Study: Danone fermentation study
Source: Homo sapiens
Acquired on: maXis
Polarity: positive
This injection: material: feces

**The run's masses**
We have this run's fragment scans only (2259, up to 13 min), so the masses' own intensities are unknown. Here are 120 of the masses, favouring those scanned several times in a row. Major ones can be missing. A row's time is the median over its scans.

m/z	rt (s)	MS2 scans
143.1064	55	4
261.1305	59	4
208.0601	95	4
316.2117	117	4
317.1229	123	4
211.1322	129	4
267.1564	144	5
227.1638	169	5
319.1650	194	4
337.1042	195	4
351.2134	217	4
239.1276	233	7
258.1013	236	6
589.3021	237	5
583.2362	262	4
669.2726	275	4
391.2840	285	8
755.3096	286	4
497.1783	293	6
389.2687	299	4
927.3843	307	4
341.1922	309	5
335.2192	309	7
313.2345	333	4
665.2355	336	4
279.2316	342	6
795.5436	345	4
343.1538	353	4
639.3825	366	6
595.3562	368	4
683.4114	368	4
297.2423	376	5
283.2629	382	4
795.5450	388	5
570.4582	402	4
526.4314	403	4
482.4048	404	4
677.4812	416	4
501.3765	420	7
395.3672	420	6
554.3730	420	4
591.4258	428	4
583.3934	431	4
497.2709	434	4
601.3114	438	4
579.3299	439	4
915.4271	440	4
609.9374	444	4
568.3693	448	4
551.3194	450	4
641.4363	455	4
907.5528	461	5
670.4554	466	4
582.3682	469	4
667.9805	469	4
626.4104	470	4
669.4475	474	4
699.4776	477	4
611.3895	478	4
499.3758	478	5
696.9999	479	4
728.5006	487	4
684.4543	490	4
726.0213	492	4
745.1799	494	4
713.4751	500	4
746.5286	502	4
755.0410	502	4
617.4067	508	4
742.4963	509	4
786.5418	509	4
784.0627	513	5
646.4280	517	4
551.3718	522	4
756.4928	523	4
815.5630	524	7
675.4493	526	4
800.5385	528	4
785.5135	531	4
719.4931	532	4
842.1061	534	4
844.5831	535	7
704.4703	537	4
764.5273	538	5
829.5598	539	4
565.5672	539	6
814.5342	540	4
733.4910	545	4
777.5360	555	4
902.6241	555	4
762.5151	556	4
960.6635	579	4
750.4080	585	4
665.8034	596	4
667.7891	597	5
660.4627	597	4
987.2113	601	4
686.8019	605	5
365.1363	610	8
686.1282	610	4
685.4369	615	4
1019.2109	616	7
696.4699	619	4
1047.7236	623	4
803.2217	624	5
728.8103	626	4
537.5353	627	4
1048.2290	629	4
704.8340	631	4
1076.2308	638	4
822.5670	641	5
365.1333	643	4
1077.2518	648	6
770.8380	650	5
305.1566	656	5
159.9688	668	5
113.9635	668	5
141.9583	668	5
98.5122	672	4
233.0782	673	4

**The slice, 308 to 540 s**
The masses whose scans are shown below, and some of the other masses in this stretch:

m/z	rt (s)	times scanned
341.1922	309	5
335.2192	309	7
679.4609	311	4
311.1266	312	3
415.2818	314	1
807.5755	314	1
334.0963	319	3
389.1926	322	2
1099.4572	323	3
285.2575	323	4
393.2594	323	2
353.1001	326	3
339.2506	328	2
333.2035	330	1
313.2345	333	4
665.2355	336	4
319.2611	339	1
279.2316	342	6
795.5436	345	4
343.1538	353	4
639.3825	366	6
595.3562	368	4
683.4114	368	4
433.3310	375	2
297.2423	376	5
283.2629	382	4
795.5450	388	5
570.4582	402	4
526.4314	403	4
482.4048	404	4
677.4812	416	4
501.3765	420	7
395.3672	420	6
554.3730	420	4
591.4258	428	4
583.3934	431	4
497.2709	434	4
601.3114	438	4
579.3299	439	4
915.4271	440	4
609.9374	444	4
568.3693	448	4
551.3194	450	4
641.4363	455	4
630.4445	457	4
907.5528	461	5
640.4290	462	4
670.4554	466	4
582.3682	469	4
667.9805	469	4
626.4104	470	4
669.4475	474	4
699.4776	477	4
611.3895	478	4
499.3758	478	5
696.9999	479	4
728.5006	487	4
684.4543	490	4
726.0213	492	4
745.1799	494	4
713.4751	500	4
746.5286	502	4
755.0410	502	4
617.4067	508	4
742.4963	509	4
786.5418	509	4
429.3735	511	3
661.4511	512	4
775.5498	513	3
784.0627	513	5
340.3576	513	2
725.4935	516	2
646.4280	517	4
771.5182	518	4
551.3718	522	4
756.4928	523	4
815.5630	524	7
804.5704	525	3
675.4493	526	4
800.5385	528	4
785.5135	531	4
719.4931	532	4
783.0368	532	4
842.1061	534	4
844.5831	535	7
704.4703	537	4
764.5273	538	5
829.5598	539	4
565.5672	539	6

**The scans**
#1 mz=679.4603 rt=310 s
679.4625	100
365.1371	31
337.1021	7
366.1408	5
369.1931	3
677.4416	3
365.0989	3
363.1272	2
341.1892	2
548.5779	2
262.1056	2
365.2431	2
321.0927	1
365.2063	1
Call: Best ion formula, uncertain: C33H68NaO12+. This ion alone may not settle the call.

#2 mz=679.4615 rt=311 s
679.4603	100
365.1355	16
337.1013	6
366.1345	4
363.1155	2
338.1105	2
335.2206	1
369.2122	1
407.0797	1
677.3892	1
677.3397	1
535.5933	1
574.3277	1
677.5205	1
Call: Best ion formula, uncertain: C33H68NaO12+. This ion alone may not settle the call.

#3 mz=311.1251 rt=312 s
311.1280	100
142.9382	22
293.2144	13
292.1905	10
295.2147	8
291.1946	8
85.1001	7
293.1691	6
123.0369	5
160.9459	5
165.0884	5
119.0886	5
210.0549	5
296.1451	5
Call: No annotation.

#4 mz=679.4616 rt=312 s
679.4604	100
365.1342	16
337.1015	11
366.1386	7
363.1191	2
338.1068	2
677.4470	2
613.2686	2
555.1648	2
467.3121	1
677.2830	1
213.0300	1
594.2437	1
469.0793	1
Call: Best ion formula, uncertain: C33H68NaO12+. This ion alone may not settle the call.

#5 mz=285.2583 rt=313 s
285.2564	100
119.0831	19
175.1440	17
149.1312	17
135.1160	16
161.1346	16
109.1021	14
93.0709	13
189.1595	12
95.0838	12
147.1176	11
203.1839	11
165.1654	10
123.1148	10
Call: Best ion formula, uncertain: C21H33+.

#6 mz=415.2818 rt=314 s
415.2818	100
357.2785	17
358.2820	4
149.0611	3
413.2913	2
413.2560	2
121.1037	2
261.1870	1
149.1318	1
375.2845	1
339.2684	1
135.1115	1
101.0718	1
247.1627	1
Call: [M+Na]+ of C24H40O4; a weak lead is Deoxycholic acid, CC(CCC(=O)O)C1CCC2C3CCC4CC(O)CCC4(C)C3CC(O)C12C or something close to it. Likely class: Steroids and steroid derivatives.
Assigned peaks:
- m/z 415.2818 C24H40NaO4+ (precursor)
- m/z 339.2684 C24H35O+
- m/z 149.1318 C11H17+
Ranked candidates for C24H40O4 [M+Na]+:
- Deoxycholic acid, CC(CCC(=O)O)C1CCC2C3CCC4CC(O)CCC4(C)C3CC(O)C12C, p=0.08
- 2beta,3alpha-Dihydroxy-5beta-cholan-24-oic Acid, CC(CCC(=O)O)C1CCC2C3CCC4CC(O)C(O)CC4(C)C3CCC12C, p=0.07
- Hyodeoxycholic acid, CC(CCC(=O)O)C1CCC2C3CC(O)C4CC(O)CCC4(C)C3CCC12C, p=0.05
- 1beta,3alpha-Dihydroxy-5beta-cholan-24-oic Acid, CC(CCC(=O)O)C1CCC2C3CCC4CC(O)CC(O)C4(C)C3CCC12C, p=0.03
- Avideoxycholic acid, CC(CCC(=O)O)C1C(O)CC2C3CCC4CC(O)CCC4(C)C3CCC21C, p=0.03
- not listed, p=0.74

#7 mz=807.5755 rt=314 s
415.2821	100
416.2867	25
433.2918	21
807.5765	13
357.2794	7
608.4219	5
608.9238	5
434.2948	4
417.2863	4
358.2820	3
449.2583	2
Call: Appears at about the same time as scan 6, and together they fit one molecule, C24H40O4, as [M+Na]+ there and [2M+Na]+ here. The ion is then C48H80NaO8+.
Assigned peaks:
- m/z 807.5765 C48H80NaO8+ (precursor)
- m/z 357.2794 C24H37O2+

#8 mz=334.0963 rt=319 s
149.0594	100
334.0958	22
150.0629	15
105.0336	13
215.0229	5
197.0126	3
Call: No annotation.

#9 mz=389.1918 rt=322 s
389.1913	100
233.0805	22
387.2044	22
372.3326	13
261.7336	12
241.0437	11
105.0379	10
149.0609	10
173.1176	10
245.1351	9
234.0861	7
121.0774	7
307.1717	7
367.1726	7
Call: Best ion formula, uncertain: C20H30NaO6+. A better scan would help confirm this.

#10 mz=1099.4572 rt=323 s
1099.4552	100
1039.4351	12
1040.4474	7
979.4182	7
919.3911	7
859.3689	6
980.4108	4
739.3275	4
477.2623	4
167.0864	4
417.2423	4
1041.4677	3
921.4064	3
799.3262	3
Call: Mass differences fit C2H4O2 to 1039.4351, C6H12O6 to 919.3911.

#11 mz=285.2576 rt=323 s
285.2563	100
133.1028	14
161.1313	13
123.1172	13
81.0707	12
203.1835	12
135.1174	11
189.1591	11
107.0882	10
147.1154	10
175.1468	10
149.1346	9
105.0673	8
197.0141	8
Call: Best ion formula, uncertain: C21H33+.

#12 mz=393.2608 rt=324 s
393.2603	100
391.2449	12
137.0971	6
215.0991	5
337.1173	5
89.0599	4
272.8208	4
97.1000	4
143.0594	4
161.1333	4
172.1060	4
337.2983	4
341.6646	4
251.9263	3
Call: Fragments with one fitting formula: 161.1333 C12H17+, 137.0971 C9H13O+, 89.0599 C4H9O2+. Often a marker: 89.0599 (polyethylene glycol unit); isomers are possible.

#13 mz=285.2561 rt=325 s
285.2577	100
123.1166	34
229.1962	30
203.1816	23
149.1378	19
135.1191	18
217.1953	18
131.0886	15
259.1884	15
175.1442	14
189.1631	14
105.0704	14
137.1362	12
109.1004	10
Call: Best ion formula, uncertain: C21H33+. A better scan would help confirm this.

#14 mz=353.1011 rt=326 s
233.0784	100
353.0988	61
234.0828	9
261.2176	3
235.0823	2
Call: Likely formula C18H18O6 ([M+Na]+, ion C18H18NaO6+).
Assigned peaks:
- m/z 353.0988 C18H18NaO6+ (precursor)
- m/z 233.0784 C11H14NaO4+
Ranked candidates for C18H18O6 [M+Na]+:
- O=C(OCCOCCOC(=O)c1ccccc1O)c1ccccc1 (in silico), p=0.19
- not listed, p=0.81

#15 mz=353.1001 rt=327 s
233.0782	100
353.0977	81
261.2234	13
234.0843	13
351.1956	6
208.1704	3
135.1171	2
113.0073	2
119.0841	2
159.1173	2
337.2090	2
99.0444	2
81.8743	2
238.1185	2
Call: Likely formula C18H18O6 ([M+Na]+, ion C18H18NaO6+).
Assigned peaks:
- m/z 353.0977 C18H18NaO6+ (precursor)
- m/z 233.0782 C11H14NaO4+
Ranked candidates for C18H18O6 [M+Na]+:
- O=C(OCCOCCOC(=O)c1ccccc1O)c1ccccc1 (in silico), p=0.19
- not listed, p=0.81

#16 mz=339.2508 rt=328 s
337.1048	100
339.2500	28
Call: Best ion formula, uncertain: C18H36NaO4+. Much of the strong signal is not assigned to this ion.

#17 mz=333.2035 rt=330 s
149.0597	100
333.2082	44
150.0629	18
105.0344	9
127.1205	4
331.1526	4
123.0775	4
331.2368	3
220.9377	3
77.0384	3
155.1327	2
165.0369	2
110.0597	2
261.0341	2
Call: Likely formula C18H30O4 ([M+Na]+, ion C18H30NaO4+). This ion alone may not settle the call.
Assigned peaks:
- m/z 149.0597 C9H9O2+
- m/z 105.0344 C7H5O+

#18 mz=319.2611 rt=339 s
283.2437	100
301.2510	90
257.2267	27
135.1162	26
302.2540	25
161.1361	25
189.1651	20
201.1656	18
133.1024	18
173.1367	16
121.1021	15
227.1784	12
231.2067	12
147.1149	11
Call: Best ion formula, uncertain: C21H35O2+. This ion alone may not settle the call.
Assigned peaks:
- m/z 301.2510 C21H33O+ (H2O lost)
- m/z 283.2437 C21H31+ (2 H2O lost)
- m/z 257.2267 C19H29+ (C2H6O2 lost)
- m/z 135.1162 C10H15+
- m/z 121.1021 C9H13+

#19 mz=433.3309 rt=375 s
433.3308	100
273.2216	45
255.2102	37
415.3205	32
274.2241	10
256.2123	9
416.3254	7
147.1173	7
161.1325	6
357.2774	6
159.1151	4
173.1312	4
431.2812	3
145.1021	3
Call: The ion is C27H45O4+.
Assigned peaks:
- m/z 433.3308 C27H45O4+ (precursor)
- m/z 415.3205 C27H43O3+ (H2O lost)
- m/z 357.2774 C24H37O2+ (C3H8O2 lost)
- m/z 273.2216 C19H29O+
- m/z 255.2102 C19H27+
- m/z 161.1325 C12H17+
- m/z 147.1173 C11H15+
- m/z 145.1021 C11H13+

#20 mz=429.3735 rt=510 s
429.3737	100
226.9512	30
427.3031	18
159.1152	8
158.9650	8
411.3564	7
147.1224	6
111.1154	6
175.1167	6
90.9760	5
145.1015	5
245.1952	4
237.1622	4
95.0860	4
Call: The ion is C29H49O2+. A better scan would help confirm this.

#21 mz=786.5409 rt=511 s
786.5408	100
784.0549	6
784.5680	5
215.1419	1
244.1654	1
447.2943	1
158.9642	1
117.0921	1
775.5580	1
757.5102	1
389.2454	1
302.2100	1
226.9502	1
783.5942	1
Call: Best ion formula, uncertain: C46H77NO7P+. A better scan would help confirm this.

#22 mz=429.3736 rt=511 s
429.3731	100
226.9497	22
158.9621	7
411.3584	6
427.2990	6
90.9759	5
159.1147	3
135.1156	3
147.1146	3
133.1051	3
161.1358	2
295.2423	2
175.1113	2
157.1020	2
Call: Best ion formula, uncertain: C29H49O2+.

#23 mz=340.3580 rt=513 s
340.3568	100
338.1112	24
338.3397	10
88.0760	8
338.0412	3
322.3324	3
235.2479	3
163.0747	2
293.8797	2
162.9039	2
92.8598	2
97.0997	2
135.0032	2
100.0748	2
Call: Best ion formula, uncertain: C22H46NO+. A better scan would help confirm this.

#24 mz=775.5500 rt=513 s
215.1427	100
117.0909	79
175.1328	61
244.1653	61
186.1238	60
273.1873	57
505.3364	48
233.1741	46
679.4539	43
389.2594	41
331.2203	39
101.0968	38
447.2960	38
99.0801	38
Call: Fragments with one fitting formula: 101.0968 C6H13O+.

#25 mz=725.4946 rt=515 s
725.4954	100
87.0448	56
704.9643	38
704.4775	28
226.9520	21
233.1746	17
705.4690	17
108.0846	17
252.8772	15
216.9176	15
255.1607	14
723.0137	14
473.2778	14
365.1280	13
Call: Fragments with one fitting formula: 87.0448 C4H7O2+.

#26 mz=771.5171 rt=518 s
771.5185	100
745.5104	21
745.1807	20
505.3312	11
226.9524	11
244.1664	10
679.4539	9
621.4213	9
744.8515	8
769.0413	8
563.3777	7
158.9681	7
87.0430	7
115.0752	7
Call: Unknown.

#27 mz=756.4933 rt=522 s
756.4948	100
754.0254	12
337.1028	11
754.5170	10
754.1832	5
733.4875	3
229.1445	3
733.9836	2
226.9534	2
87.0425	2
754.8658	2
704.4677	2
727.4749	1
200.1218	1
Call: Best ion formula, uncertain: C40H70NO12+. A better scan would help confirm this.

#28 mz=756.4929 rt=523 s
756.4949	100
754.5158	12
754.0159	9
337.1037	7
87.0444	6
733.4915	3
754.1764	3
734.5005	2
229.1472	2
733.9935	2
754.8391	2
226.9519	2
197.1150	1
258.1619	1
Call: Best ion formula, uncertain: C40H70NO12+. A better scan would help confirm this.

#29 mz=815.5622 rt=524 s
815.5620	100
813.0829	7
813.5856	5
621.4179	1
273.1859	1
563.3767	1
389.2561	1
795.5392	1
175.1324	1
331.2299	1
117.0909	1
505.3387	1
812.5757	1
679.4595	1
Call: Best ion formula, uncertain: C42H82NNaO10P+. What was isolated is the M+1 isotope of that ion.

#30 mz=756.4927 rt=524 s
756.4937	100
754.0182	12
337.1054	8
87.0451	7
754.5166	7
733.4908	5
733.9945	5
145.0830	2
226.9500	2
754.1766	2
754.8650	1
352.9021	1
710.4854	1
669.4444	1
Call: Best ion formula, uncertain: C40H70NO12+. A better scan would help confirm this.

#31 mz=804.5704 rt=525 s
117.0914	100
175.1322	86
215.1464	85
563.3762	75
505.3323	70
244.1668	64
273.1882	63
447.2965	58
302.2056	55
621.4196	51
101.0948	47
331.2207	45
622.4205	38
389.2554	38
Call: Fragments with one fitting formula: 117.0914 C6H13O2+.

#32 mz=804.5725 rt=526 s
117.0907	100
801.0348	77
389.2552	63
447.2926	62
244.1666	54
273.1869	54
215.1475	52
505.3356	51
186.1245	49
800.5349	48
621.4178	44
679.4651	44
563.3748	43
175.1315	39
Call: No annotation.

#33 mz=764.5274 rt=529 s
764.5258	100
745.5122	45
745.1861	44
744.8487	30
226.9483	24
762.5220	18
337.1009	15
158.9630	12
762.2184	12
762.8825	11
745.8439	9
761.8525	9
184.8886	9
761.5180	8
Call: Best ion formula, uncertain: C43H75NO8P+. A better scan would help confirm this.

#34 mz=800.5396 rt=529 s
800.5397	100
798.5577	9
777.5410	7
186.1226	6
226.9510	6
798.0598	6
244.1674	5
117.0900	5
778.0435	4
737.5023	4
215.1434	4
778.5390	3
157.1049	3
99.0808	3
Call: Best ion formula, uncertain: C43H79NO10P+. A better scan would help confirm this.

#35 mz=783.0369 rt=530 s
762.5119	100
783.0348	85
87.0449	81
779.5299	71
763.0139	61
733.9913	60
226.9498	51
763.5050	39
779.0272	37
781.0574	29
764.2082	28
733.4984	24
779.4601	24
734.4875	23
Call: Fragments with one fitting formula: 87.0449 C4H7O2+.

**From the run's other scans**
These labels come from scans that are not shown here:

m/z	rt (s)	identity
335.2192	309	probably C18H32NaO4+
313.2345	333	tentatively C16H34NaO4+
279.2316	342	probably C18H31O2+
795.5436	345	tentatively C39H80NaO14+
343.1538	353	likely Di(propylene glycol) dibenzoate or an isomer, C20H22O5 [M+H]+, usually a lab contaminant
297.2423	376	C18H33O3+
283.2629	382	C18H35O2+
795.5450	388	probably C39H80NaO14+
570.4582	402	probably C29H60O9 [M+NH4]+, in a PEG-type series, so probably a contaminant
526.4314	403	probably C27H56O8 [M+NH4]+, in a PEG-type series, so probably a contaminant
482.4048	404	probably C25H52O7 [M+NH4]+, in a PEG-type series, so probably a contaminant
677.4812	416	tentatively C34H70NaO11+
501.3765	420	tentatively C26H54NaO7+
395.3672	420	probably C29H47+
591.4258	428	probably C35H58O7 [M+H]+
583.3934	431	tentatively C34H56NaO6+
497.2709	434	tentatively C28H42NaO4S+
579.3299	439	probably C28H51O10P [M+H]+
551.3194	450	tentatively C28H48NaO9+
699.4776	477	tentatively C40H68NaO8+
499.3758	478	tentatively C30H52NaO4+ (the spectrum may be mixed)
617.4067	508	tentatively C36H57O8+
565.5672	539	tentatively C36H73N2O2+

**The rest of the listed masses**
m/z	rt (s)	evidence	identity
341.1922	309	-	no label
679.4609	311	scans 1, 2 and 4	tentatively C33H68NaO12+
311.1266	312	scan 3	no label
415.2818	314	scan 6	tentatively Deoxycholic acid or an isomer, C24H40O4 [M+Na]+
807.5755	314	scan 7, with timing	probably [2M+Na]+ of the molecule that gives 415.2818 (tentatively Deoxycholic acid or an isomer)
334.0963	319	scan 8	no label
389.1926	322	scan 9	tentatively C20H30NaO6+
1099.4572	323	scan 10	no label
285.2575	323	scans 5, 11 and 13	tentatively C21H33+
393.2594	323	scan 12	no label
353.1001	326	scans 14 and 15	probably C18H18O6 [M+Na]+
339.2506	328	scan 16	tentatively C18H36NaO4+ (the spectrum may be mixed)
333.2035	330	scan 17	probably C18H30O4 [M+Na]+
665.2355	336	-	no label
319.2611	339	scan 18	tentatively C21H35O2+
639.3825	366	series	probably a PEG-type polymer or detergent, one of a series with steps of C2H4O
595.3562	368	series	probably a PEG-type polymer or detergent, one of a series with steps of C2H4O
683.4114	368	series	probably a PEG-type polymer or detergent, one of a series with steps of C2H4O
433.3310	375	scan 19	C27H45O4+
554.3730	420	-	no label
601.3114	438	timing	probably [M+Na]+ of the molecule that gives 579.3299 (C28H51O10P)
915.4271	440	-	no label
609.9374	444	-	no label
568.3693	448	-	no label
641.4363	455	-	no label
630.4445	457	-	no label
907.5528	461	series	probably a PEG-type polymer or detergent, one of a series with steps of C2H4O
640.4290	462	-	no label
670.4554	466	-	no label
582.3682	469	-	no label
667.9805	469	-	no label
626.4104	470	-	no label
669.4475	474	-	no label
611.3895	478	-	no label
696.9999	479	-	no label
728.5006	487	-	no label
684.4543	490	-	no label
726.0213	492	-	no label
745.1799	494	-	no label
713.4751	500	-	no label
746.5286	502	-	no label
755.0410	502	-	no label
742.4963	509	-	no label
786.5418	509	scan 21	tentatively C46H77NO7P+
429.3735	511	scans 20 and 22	probably C29H49O2+
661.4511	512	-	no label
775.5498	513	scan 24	no label
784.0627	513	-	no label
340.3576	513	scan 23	tentatively C22H46NO+
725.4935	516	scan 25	no label
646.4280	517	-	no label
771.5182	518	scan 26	no label
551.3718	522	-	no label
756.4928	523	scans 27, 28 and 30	tentatively C40H70NO12+
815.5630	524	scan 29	perhaps an isotope peak of C42H82NNaO10P+
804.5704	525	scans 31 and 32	no label
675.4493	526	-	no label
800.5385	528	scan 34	tentatively C43H79NO10P+
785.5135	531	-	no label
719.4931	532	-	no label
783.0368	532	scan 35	no label
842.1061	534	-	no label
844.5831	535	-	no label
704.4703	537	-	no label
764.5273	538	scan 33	tentatively C43H75NO8P+
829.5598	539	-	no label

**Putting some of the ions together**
- At 314 s, 2 masses probably come from one molecule, tentatively Deoxycholic acid or an isomer (C24H40O4): 415.2818 [M+Na]+ and 807.5755 [2M+Na]+.
- At 439 s, 2 masses probably come from one molecule, C28H51O10P: 579.3299 [M+H]+ and 601.3114 [M+Na]+.